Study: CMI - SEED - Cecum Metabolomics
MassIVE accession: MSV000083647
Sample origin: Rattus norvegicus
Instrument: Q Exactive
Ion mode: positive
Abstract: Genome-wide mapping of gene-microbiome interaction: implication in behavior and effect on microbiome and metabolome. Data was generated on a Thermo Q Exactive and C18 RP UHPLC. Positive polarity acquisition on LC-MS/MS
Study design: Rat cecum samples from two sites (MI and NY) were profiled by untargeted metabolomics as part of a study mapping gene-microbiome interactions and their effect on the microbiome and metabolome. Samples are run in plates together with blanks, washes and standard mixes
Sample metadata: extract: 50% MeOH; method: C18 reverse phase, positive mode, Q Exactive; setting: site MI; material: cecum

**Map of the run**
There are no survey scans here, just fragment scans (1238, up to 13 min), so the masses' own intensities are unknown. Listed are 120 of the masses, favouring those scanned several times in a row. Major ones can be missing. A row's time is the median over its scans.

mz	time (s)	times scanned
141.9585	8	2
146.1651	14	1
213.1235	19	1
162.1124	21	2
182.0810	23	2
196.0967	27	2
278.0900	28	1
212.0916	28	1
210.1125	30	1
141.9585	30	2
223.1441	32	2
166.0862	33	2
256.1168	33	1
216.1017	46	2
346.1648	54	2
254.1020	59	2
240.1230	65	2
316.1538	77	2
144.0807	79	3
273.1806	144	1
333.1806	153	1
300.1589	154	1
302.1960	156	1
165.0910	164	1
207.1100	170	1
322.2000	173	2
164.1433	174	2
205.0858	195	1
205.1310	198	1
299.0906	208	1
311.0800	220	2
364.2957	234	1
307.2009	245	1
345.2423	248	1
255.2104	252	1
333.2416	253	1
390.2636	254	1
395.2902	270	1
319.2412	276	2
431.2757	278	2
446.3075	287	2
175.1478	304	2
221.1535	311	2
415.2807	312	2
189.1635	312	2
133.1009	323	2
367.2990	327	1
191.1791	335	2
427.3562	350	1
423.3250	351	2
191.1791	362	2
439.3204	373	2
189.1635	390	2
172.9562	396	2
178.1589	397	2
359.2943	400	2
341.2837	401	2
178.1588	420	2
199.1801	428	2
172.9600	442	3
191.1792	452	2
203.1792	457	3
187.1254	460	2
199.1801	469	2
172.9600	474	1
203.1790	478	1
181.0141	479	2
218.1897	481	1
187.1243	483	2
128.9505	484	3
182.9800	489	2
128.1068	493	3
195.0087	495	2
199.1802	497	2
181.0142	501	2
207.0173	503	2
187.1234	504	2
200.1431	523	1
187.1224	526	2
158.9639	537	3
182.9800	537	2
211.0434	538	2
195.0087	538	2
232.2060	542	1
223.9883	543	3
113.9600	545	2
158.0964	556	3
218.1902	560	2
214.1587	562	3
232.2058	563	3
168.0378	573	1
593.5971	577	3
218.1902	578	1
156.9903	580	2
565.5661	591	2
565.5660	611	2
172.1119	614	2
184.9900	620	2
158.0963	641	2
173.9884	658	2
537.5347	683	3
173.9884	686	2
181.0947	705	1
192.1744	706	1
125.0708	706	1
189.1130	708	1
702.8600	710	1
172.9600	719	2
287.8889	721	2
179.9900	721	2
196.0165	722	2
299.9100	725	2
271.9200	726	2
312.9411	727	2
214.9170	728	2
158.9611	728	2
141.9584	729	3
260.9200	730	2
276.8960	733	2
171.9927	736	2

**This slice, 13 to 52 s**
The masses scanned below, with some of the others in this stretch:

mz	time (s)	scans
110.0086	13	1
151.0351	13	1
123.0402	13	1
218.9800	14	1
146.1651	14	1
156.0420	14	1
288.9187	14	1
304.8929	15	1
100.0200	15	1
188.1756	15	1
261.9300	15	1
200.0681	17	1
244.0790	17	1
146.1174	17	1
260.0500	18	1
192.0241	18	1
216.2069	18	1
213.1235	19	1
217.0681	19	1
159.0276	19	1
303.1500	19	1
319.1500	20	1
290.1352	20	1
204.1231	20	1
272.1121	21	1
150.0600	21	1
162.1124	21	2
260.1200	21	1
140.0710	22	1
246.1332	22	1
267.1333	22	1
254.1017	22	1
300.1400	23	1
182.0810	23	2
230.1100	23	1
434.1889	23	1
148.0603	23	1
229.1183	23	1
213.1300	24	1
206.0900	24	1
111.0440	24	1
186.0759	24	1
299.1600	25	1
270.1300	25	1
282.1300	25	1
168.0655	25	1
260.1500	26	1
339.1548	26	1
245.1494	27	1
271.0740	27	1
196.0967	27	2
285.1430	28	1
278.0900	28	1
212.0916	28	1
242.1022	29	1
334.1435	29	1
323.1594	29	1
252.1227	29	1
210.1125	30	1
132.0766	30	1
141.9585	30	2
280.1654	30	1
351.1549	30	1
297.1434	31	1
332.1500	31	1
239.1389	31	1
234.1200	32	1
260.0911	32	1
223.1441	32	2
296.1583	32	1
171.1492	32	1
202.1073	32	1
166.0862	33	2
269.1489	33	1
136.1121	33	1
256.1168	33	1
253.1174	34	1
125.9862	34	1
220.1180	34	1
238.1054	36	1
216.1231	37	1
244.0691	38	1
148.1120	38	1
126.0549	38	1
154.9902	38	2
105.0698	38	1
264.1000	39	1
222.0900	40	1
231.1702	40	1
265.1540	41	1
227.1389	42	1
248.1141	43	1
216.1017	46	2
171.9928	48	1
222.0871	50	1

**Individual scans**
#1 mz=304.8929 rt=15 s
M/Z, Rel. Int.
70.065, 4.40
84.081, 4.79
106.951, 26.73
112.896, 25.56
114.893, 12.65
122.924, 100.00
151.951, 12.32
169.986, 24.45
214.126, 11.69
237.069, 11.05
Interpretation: Likely inorganic or metal-containing ion. (p = 0.80)

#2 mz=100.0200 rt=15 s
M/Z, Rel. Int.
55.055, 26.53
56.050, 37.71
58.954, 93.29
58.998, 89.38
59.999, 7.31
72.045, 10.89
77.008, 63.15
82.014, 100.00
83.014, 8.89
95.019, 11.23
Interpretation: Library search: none. No confident formula.

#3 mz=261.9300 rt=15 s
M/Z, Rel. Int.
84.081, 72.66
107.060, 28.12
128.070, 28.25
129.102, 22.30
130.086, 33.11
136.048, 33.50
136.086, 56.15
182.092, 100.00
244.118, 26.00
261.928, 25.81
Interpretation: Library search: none. No confident formula.

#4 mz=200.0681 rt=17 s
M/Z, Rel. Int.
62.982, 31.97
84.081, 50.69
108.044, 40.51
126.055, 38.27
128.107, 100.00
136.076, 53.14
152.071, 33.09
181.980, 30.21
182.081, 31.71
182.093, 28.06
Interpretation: Tentative composition C7H15KNO3+. Another ion of the same compound would help confirm this.

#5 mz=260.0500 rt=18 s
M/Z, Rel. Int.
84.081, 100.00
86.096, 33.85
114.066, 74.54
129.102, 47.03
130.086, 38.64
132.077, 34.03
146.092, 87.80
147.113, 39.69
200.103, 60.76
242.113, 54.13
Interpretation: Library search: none. No confident formula. Low-mass fragments fit 114.066 C4H8N3O+.

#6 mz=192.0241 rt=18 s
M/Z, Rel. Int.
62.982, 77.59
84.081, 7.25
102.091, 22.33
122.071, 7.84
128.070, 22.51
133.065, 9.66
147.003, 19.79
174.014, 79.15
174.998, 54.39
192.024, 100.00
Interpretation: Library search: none. No confident formula. Mass differences fit NH3 to 174.998, H2O to 174.014, CH3NO to 147.003, C5H7NO3 to 62.982.

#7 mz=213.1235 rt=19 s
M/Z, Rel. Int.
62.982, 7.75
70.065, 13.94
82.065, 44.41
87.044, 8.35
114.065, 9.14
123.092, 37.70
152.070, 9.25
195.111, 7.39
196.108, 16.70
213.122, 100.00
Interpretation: Tentative composition C10H17N2O3+. (p = 0.78).
Annotated peaks:
m/z 213.122 C10H17N2O3+ precursor
m/z 152.070 C8H10NO2+
m/z 123.092 C7H11N2+
m/z 87.044 C4H7O2+
m/z 82.065 C5H8N+
m/z 70.065 C4H8N+
Possible structures for C10H16N2O3 [M+H]+ (probability):
Pro-Pro, O=C(O)C1CCCN1C(=O)C1CCCN1 (11%)
not listed (89%)

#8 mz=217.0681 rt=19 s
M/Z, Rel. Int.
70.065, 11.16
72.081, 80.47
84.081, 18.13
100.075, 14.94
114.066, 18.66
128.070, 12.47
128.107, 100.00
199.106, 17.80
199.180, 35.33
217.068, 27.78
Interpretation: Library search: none. No confident formula. Low-mass fragments fit 114.066 C4H8N3O+, 70.065 C4H8N+.

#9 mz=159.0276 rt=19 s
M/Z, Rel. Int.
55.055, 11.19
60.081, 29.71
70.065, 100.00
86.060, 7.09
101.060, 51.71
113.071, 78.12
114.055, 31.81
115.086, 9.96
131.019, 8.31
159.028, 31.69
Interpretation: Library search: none. No confident formula. Low-mass fragments fit 55.055 C4H7+.

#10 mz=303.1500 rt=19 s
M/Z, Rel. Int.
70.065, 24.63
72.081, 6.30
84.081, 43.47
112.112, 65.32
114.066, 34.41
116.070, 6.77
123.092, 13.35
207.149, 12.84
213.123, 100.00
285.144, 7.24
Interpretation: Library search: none. No confident formula. Low-mass fragments fit 123.092 C7H11N2+, 116.070 C5H10NO2+, 114.066 C4H8N3O+, 112.112 C7H14N+, 84.081 C5H10N+, 72.081 C4H10N+, 70.065 C4H8N+.

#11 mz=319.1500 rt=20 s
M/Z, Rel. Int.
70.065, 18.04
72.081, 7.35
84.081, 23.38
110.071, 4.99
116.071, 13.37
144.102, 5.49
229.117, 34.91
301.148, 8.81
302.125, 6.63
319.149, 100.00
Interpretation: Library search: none. Formula candidates: C13H23N2O7+, score 0.73; C14H19N6O3+, score 0.27. If C13H23N2O7+: peaks explained: 229.117 C10H17N2O4+, 144.102 C7H14NO2+, 116.071 C5H10NO2+, 84.081 C5H10N+, 72.081 C4H10N+, 70.065 C4H8N+. Mass differences fit C8H13NO5 to 116.071.

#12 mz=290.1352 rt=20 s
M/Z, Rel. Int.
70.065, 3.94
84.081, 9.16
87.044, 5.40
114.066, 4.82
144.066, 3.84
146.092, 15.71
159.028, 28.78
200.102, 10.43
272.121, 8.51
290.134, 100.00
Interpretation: Tentative composition C11H20N3O6+. A better scan would help confirm this. (p = 0.84).
Annotated peaks:
m/z 290.134 C11H20N3O6+ precursor
m/z 200.102 C8H14N3O3+
m/z 159.028 C4H5N3O4+•
m/z 146.092 C5H12N3O2+
m/z 144.066 C6H10NO3+
m/z 114.066 C4H8N3O+
m/z 87.044 C4H7O2+
m/z 84.081 C5H10N+
m/z 70.065 C4H8N+

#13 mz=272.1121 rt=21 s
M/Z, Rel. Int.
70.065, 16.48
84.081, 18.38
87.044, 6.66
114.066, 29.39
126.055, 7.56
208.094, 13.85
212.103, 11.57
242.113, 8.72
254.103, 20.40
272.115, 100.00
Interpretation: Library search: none. No confident formula. Mass differences fit C6H10O4 to 126.055. Low-mass fragments fit 126.055 C6H8NO2+, 114.066 C4H8N3O+, 87.044 C4H7O2+, 84.081 C5H10N+, 70.065 C4H8N+.

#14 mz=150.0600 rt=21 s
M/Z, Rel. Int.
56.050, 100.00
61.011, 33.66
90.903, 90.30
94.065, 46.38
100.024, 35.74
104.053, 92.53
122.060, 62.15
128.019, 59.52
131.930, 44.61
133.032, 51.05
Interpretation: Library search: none. No confident formula. Low-mass fragments fit 56.050 C3H6N+.

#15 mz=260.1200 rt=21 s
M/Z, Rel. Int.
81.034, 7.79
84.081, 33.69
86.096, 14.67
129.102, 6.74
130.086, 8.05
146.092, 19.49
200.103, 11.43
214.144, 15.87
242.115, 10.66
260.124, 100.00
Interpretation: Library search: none. No confident formula. Low-mass fragments fit 146.092 C5H12N3O2+, 130.086 C6H12NO2+, 129.102 C6H13N2O+.

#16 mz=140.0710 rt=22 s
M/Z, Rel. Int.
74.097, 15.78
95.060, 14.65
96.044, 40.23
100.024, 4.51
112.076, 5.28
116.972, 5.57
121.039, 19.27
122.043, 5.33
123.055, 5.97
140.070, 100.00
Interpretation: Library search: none. No confident formula. Mass differences fit CO to 112.076. Low-mass fragments fit 112.076 C6H10NO+, 96.044 C5H6NO+, 95.060 C5H7N2+, 74.097 C4H12N+.

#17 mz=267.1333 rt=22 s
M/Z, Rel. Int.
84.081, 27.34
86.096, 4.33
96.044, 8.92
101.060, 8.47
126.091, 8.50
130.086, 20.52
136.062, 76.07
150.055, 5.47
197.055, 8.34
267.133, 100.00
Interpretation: Tentative composition C13H19N2O4+. Another ion of the same compound would help confirm this. (p = 0.87).
Annotated peaks:
m/z 267.133 C13H19N2O4+ precursor
m/z 197.055 C8H9N2O4+
m/z 150.055 C8H8NO2+
m/z 130.086 C6H12NO2+
m/z 126.091 C7H12NO+
m/z 101.060 C5H9O2+
m/z 96.044 C5H6NO+
m/z 86.096 C5H12N+
m/z 84.081 C5H10N+

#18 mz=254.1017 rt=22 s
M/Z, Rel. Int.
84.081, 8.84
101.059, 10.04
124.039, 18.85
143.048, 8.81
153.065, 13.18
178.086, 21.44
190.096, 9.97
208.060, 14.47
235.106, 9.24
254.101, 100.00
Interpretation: Tentative composition C12H16NO5+. A better scan would help confirm this. (p = 0.83).
Annotated peaks:
m/z 254.101 C12H16NO5+ precursor
m/z 208.060 C10H10NO4+
m/z 178.086 C10H12NO2+
m/z 124.039 C6H6NO2+
m/z 101.059 C5H9O2+
m/z 84.081 C5H10N+

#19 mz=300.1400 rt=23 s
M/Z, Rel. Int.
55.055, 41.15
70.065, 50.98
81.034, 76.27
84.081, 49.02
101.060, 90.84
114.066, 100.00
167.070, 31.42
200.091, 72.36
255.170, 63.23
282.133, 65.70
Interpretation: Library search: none. No confident formula. Low-mass fragments fit 101.060 C5H9O2+, 84.081 C5H10N+, 81.034 C5H5O+, 70.065 C4H8N+, 55.055 C4H7+.

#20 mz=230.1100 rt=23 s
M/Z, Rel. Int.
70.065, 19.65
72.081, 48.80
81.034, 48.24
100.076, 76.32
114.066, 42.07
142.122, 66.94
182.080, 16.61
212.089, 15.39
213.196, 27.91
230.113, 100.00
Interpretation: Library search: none. No confident formula. Low-mass fragments fit 100.076 C5H10NO+, 72.081 C4H10N+, 70.065 C4H8N+.

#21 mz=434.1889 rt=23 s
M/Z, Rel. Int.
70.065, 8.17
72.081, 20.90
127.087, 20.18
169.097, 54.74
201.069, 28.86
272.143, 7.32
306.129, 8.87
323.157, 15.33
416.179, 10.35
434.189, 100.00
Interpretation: Likely formula C17H31N5O4S2 ([M+H]+, ion C17H32N5O4S2+). (p = 0.87).
Annotated peaks:
m/z 434.189 C17H32N5O4S2+ precursor
m/z 416.179 C17H30N5O3S2+
m/z 323.157 C12H27N4O2S2+
m/z 306.129 C12H24N3O2S2+
m/z 272.143 C12H22N3O2S+
m/z 169.097 C8H13N2O2+
m/z 127.087 C6H11N2O+
m/z 72.081 C4H10N+
m/z 70.065 C4H8N+

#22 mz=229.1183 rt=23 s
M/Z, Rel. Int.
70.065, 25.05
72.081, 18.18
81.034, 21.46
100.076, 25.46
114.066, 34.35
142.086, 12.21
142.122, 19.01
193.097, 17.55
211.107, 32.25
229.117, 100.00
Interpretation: Composition C10H17N2O4+; not identified further. (p = 0.99).
Annotated peaks:
m/z 229.117 C10H17N2O4+ precursor
m/z 211.107 C10H15N2O3+
m/z 193.097 C10H13N2O2+
m/z 142.122 C8H16NO+
m/z 142.086 C7H12NO2+
m/z 100.076 C5H10NO+
m/z 81.034 C5H5O+
m/z 72.081 C4H10N+
m/z 70.065 C4H8N+

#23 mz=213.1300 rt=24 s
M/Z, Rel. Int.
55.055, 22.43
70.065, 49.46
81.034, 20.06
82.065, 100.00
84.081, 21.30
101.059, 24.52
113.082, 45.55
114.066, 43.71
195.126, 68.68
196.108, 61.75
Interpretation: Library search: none. No confident formula. Low-mass fragments fit 81.034 C5H5O+, 55.055 C4H7+.

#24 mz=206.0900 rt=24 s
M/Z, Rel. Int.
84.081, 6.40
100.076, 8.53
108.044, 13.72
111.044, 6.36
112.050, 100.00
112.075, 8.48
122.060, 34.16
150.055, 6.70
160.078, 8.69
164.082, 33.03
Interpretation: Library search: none. No confident formula. Low-mass fragments fit 122.060 C7H8NO+, 112.075 C6H10NO+, 112.050 C4H6N3O+, 111.044 C6H7O2+, 108.044 C6H6NO+, 100.076 C5H10NO+, 84.081 C5H10N+.

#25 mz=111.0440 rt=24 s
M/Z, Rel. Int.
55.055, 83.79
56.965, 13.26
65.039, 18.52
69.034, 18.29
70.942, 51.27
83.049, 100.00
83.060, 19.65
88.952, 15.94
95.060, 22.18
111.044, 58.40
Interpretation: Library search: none. No confident formula. Mass differences fit CO to 83.049, C2H2O to 69.034, CH2O2 to 65.039. Low-mass fragments fit 83.049 C5H7O+, 69.034 C4H5O+, 65.039 C5H5+, 55.055 C4H7+.

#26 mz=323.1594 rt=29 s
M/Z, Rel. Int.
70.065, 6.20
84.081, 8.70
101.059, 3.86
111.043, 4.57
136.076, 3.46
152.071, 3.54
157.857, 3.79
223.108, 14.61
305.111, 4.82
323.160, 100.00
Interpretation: Tentative composition C16H23N2O5+. (p = 0.54).
Annotated peaks:
m/z 323.160 C16H23N2O5+ precursor
m/z 223.108 C11H15N2O3+
m/z 152.071 C8H10NO2+
m/z 136.076 C8H10NO+
m/z 111.043 C6H7O2+
m/z 101.059 C5H9O2+
m/z 84.081 C5H10N+
m/z 70.065 C4H8N+

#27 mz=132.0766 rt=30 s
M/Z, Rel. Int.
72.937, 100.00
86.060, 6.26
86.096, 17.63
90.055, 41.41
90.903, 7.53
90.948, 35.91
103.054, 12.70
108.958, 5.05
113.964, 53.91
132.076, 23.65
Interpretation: Composition C4H10N3O2+; not identified further. Some main peaks are unassigned, so the spectrum may be mixed.

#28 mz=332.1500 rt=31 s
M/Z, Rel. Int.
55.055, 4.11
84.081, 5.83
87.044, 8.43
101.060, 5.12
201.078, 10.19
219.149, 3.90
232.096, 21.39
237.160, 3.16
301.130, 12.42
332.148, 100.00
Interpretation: Tentative composition C18H22NO5+. (p = 0.60).
Annotated peaks:
m/z 332.148 C18H22NO5+ precursor
m/z 301.130 C17H19NO4+•
m/z 232.096 C13H14NO3+
m/z 201.078 C12H11NO2+•
m/z 101.060 C5H9O2+
m/z 87.044 C4H7O2+
m/z 84.081 C5H10N+
m/z 55.055 C4H7+
Possible structures for C18H21NO5 [M+H]+ (probability):
Undulatine, COc1c2c(cc3c1OCO3)C13CCN(C2)C1CC(OC)C1OC13 (6%)
COc1c2c(cc3c1C14CCN(C3)C1CC(OC)C1OC14)OCO2 (4%)
not listed (90%)

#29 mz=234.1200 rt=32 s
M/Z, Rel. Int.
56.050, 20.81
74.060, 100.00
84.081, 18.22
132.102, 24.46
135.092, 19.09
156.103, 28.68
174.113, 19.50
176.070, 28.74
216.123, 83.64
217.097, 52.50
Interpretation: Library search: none. No confident formula. Low-mass fragments fit 135.092 C8H11N2+, 132.102 C6H14NO2+, 84.081 C5H10N+, 74.060 C3H8NO+, 56.050 C3H6N+.

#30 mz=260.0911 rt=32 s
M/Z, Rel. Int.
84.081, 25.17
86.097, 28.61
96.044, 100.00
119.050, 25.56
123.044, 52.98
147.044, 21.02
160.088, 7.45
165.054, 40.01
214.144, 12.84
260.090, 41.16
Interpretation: Likely formula C14H14NO4 ([M]+, ion C14H14NO4+). (p = 0.89).
Annotated peaks:
m/z 260.090 C14H14NO4+ precursor
m/z 165.054 C9H9O3+
m/z 147.044 C9H7O2+
m/z 123.044 C7H7O2+
m/z 119.050 C8H7O+
m/z 96.044 C5H6NO+
Possible structures for C14H14NO4 [M]+ (probability):
O=C(O)C(Cc1ccc(O)cc1)[n+]1cccc(O)c1 (in silico) (22%)
not listed (78%)

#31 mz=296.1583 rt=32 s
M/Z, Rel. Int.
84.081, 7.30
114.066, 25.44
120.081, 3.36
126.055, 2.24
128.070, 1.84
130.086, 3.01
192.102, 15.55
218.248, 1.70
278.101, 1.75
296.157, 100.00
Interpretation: Likely formula C12H23N3O4 ([M+Na]+, ion C12H23N3NaO4+). A better scan would help confirm this. (p = 0.79).
Annotated peaks:
m/z 296.157 C12H23N3NaO4+ precursor
m/z 192.102 C11H14NO2+
m/z 130.086 C6H12NO2+
m/z 128.070 C6H10NO2+
m/z 126.055 C6H8NO2+
m/z 120.081 C8H10N+
m/z 114.066 C4H8N3O+
m/z 84.081 C5H10N+

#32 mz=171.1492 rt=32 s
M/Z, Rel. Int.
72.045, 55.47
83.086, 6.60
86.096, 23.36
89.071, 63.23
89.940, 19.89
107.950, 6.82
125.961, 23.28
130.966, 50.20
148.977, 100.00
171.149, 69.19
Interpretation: Tentative composition C9H19N2O+.

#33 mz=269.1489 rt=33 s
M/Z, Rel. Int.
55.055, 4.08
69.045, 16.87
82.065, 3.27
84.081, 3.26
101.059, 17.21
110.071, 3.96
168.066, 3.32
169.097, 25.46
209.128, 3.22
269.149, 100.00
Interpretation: Tentative composition C13H21N2O4+. Another ion of the same compound would help confirm this. (p = 0.89).
Annotated peaks:
m/z 269.149 C13H21N2O4+ precursor
m/z 209.128 C11H17N2O2+
m/z 169.097 C8H13N2O2+
m/z 168.066 C8H10NO3+
m/z 101.059 C5H9O2+
m/z 84.081 C5H10N+
m/z 82.065 C5H8N+
m/z 69.045 C3H5N2+
m/z 55.055 C4H7+

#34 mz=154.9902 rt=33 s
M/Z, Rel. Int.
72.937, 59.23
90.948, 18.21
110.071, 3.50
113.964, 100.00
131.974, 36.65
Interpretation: Likely inorganic or metal-containing ion. (p = 0.80)

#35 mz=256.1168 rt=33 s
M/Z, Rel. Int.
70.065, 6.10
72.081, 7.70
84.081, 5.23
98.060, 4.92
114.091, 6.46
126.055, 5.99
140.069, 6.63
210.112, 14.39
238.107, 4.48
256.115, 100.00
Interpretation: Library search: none. No confident formula. Mass differences fit H2O to 238.107, CH2O2 to 210.112. Low-mass fragments fit 114.091 C6H12NO+, 98.060 C5H8NO+, 84.081 C5H10N+, 72.081 C4H10N+, 70.065 C4H8N+.

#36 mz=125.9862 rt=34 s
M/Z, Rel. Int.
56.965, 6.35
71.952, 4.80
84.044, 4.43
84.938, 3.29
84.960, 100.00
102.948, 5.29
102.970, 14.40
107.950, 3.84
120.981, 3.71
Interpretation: Probably not a sample metabolite as such: calcium adduct ion, CaC3H4NO2+. (p = 0.65)

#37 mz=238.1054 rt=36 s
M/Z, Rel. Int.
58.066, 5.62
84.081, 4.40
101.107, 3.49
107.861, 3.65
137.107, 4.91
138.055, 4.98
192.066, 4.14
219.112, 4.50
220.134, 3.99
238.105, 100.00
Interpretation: Tentative composition C10H17NNaO4+. Another ion of the same compound would help confirm this.

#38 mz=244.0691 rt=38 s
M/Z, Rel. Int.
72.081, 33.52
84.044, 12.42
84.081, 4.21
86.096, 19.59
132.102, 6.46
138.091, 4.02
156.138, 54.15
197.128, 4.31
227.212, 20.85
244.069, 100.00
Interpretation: Tentative composition C10H11N3NaO3+. Another ion of the same compound would help confirm this.

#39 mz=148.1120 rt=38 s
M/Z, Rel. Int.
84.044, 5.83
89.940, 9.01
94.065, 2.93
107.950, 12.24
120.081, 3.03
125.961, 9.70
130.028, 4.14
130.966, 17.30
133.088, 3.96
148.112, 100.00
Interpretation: Tentative composition C10H14N+. Another ion of the same compound would help confirm this.

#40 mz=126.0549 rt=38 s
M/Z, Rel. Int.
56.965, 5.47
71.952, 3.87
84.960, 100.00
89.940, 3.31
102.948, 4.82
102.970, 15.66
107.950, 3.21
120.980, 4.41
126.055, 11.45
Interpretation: Composition C6H8NO2+; not identified further. A better scan would help confirm this. Some main peaks are unassigned, so the spectrum may be mixed.

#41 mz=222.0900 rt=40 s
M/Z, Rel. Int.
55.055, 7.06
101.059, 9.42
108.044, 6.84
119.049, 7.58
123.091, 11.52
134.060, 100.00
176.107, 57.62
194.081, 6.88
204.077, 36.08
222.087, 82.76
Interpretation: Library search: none. No confident formula. Low-mass fragments fit 108.044 C6H6NO+, 55.055 C4H7+.

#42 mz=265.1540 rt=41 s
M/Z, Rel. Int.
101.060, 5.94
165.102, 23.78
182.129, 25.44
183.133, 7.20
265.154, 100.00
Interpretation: Composition C14H21N2O3+; not identified further. A better scan would help confirm this. (p = 0.90).
Annotated peaks:
m/z 265.154 C14H21N2O3+ precursor
m/z 165.102 C9H13N2O+
m/z 101.060 C5H9O2+

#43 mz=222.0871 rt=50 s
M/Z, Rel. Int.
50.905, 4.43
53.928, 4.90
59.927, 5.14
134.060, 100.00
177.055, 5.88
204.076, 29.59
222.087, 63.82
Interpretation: Likely formula C10H11N3O3 ([M+H]+, ion C10H12N3O3+). (p = 0.73).
Annotated peaks:
m/z 222.087 C10H12N3O3+ precursor
m/z 204.076 C10H10N3O2+
m/z 134.060 C8H8NO+
Possible structures (probability):
phorbatopsin B, NC1=NC(=O)C(C(O)c2ccc(O)cc2)N1 as [M+H]+ (9%)
Nc1ncc(C2C=C(CO)C(O)C2O)c(=O)[nH]1 as [M+H-H2O]+ (3%)
not listed (88%)

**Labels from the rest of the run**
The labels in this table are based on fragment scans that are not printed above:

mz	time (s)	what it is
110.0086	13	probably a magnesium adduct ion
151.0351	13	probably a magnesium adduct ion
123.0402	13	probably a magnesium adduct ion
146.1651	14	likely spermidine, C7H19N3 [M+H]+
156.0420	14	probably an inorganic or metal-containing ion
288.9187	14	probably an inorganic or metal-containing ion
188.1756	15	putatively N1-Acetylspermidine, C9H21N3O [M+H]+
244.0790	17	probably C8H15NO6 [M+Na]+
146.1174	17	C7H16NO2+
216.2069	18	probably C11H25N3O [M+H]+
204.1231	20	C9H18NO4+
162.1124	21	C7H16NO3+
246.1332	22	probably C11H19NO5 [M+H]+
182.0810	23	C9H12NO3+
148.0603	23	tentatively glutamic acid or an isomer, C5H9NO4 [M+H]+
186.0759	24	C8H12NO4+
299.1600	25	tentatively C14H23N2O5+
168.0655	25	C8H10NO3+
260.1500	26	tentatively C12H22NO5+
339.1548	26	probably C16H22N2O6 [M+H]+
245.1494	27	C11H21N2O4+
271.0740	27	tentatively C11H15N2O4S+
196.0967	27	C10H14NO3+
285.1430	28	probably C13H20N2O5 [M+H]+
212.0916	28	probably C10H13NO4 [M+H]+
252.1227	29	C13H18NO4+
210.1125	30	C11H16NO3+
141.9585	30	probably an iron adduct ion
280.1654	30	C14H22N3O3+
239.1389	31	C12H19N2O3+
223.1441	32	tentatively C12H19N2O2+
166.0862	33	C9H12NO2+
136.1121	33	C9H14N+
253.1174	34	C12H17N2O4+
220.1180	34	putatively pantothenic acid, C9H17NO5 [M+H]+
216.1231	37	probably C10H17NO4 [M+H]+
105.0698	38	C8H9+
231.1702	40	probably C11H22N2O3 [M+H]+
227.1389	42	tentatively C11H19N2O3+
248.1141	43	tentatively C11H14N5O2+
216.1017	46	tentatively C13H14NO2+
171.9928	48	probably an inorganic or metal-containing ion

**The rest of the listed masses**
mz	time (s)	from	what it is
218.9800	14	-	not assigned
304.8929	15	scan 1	probably an inorganic or metal-containing ion
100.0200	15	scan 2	not assigned
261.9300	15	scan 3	not assigned
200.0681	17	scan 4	tentatively C7H15KNO3+
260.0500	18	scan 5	not assigned
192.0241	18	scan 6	not assigned
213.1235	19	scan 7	tentatively C10H17N2O3+
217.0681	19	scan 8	not assigned
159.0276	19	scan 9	not assigned
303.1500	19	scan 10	not assigned
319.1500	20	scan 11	not assigned
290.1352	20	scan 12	tentatively C11H20N3O6+
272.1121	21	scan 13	not assigned
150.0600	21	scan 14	not assigned
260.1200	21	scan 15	not assigned
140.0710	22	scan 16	not assigned
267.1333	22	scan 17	tentatively C13H19N2O4+
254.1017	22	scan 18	tentatively C12H16NO5+
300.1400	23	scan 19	not assigned
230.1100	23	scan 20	not assigned
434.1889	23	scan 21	probably C17H31N5O4S2 [M+H]+
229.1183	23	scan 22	C10H17N2O4+
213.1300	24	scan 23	not assigned
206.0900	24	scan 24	not assigned
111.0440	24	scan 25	not assigned
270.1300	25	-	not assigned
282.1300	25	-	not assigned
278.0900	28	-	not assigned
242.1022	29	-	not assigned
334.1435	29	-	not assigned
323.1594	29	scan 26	tentatively C16H23N2O5+
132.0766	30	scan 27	probably C4H10N3O2+ (the spectrum may be mixed)
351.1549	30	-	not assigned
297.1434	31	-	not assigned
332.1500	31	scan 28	tentatively C18H22NO5+
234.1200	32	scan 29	not assigned
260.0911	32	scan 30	probably C14H14NO4 [M]+
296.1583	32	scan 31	probably C12H23N3O4 [M+Na]+
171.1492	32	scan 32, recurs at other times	tentatively C9H19N2O+ (perhaps background, or a peak's tail)
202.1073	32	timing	probably [M+H-H2O]+ of the molecule that gives 220.1180 (putatively pantothenic acid)
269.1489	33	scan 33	tentatively C13H21N2O4+
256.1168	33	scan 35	not assigned
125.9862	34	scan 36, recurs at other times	probably a calcium adduct ion (perhaps background, or a peak's tail)
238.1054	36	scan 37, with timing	probably [M+Na]+ of the molecule that gives 216.1231 (C10H17NO4)
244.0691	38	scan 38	tentatively C10H11N3NaO3+
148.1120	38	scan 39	tentatively C10H14N+
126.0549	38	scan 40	probably C6H8NO2+ (the spectrum may be mixed)
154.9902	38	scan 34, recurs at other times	probably an inorganic or metal-containing ion (perhaps background, or a peak's tail)
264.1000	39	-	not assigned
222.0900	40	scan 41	not assigned
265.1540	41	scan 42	probably C14H21N2O3+
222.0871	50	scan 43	probably C10H11N3O3 [M+H]+

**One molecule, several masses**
- At 34 s, 2 masses probably come from one molecule, putatively pantothenic acid (C9H17NO5): 220.1180 [M+H]+ and 202.1073 [M+H-H2O]+.
- At 37 s, 2 masses probably come from one molecule, C10H17NO4: 216.1231 [M+H]+ and 238.1054 [M+Na]+.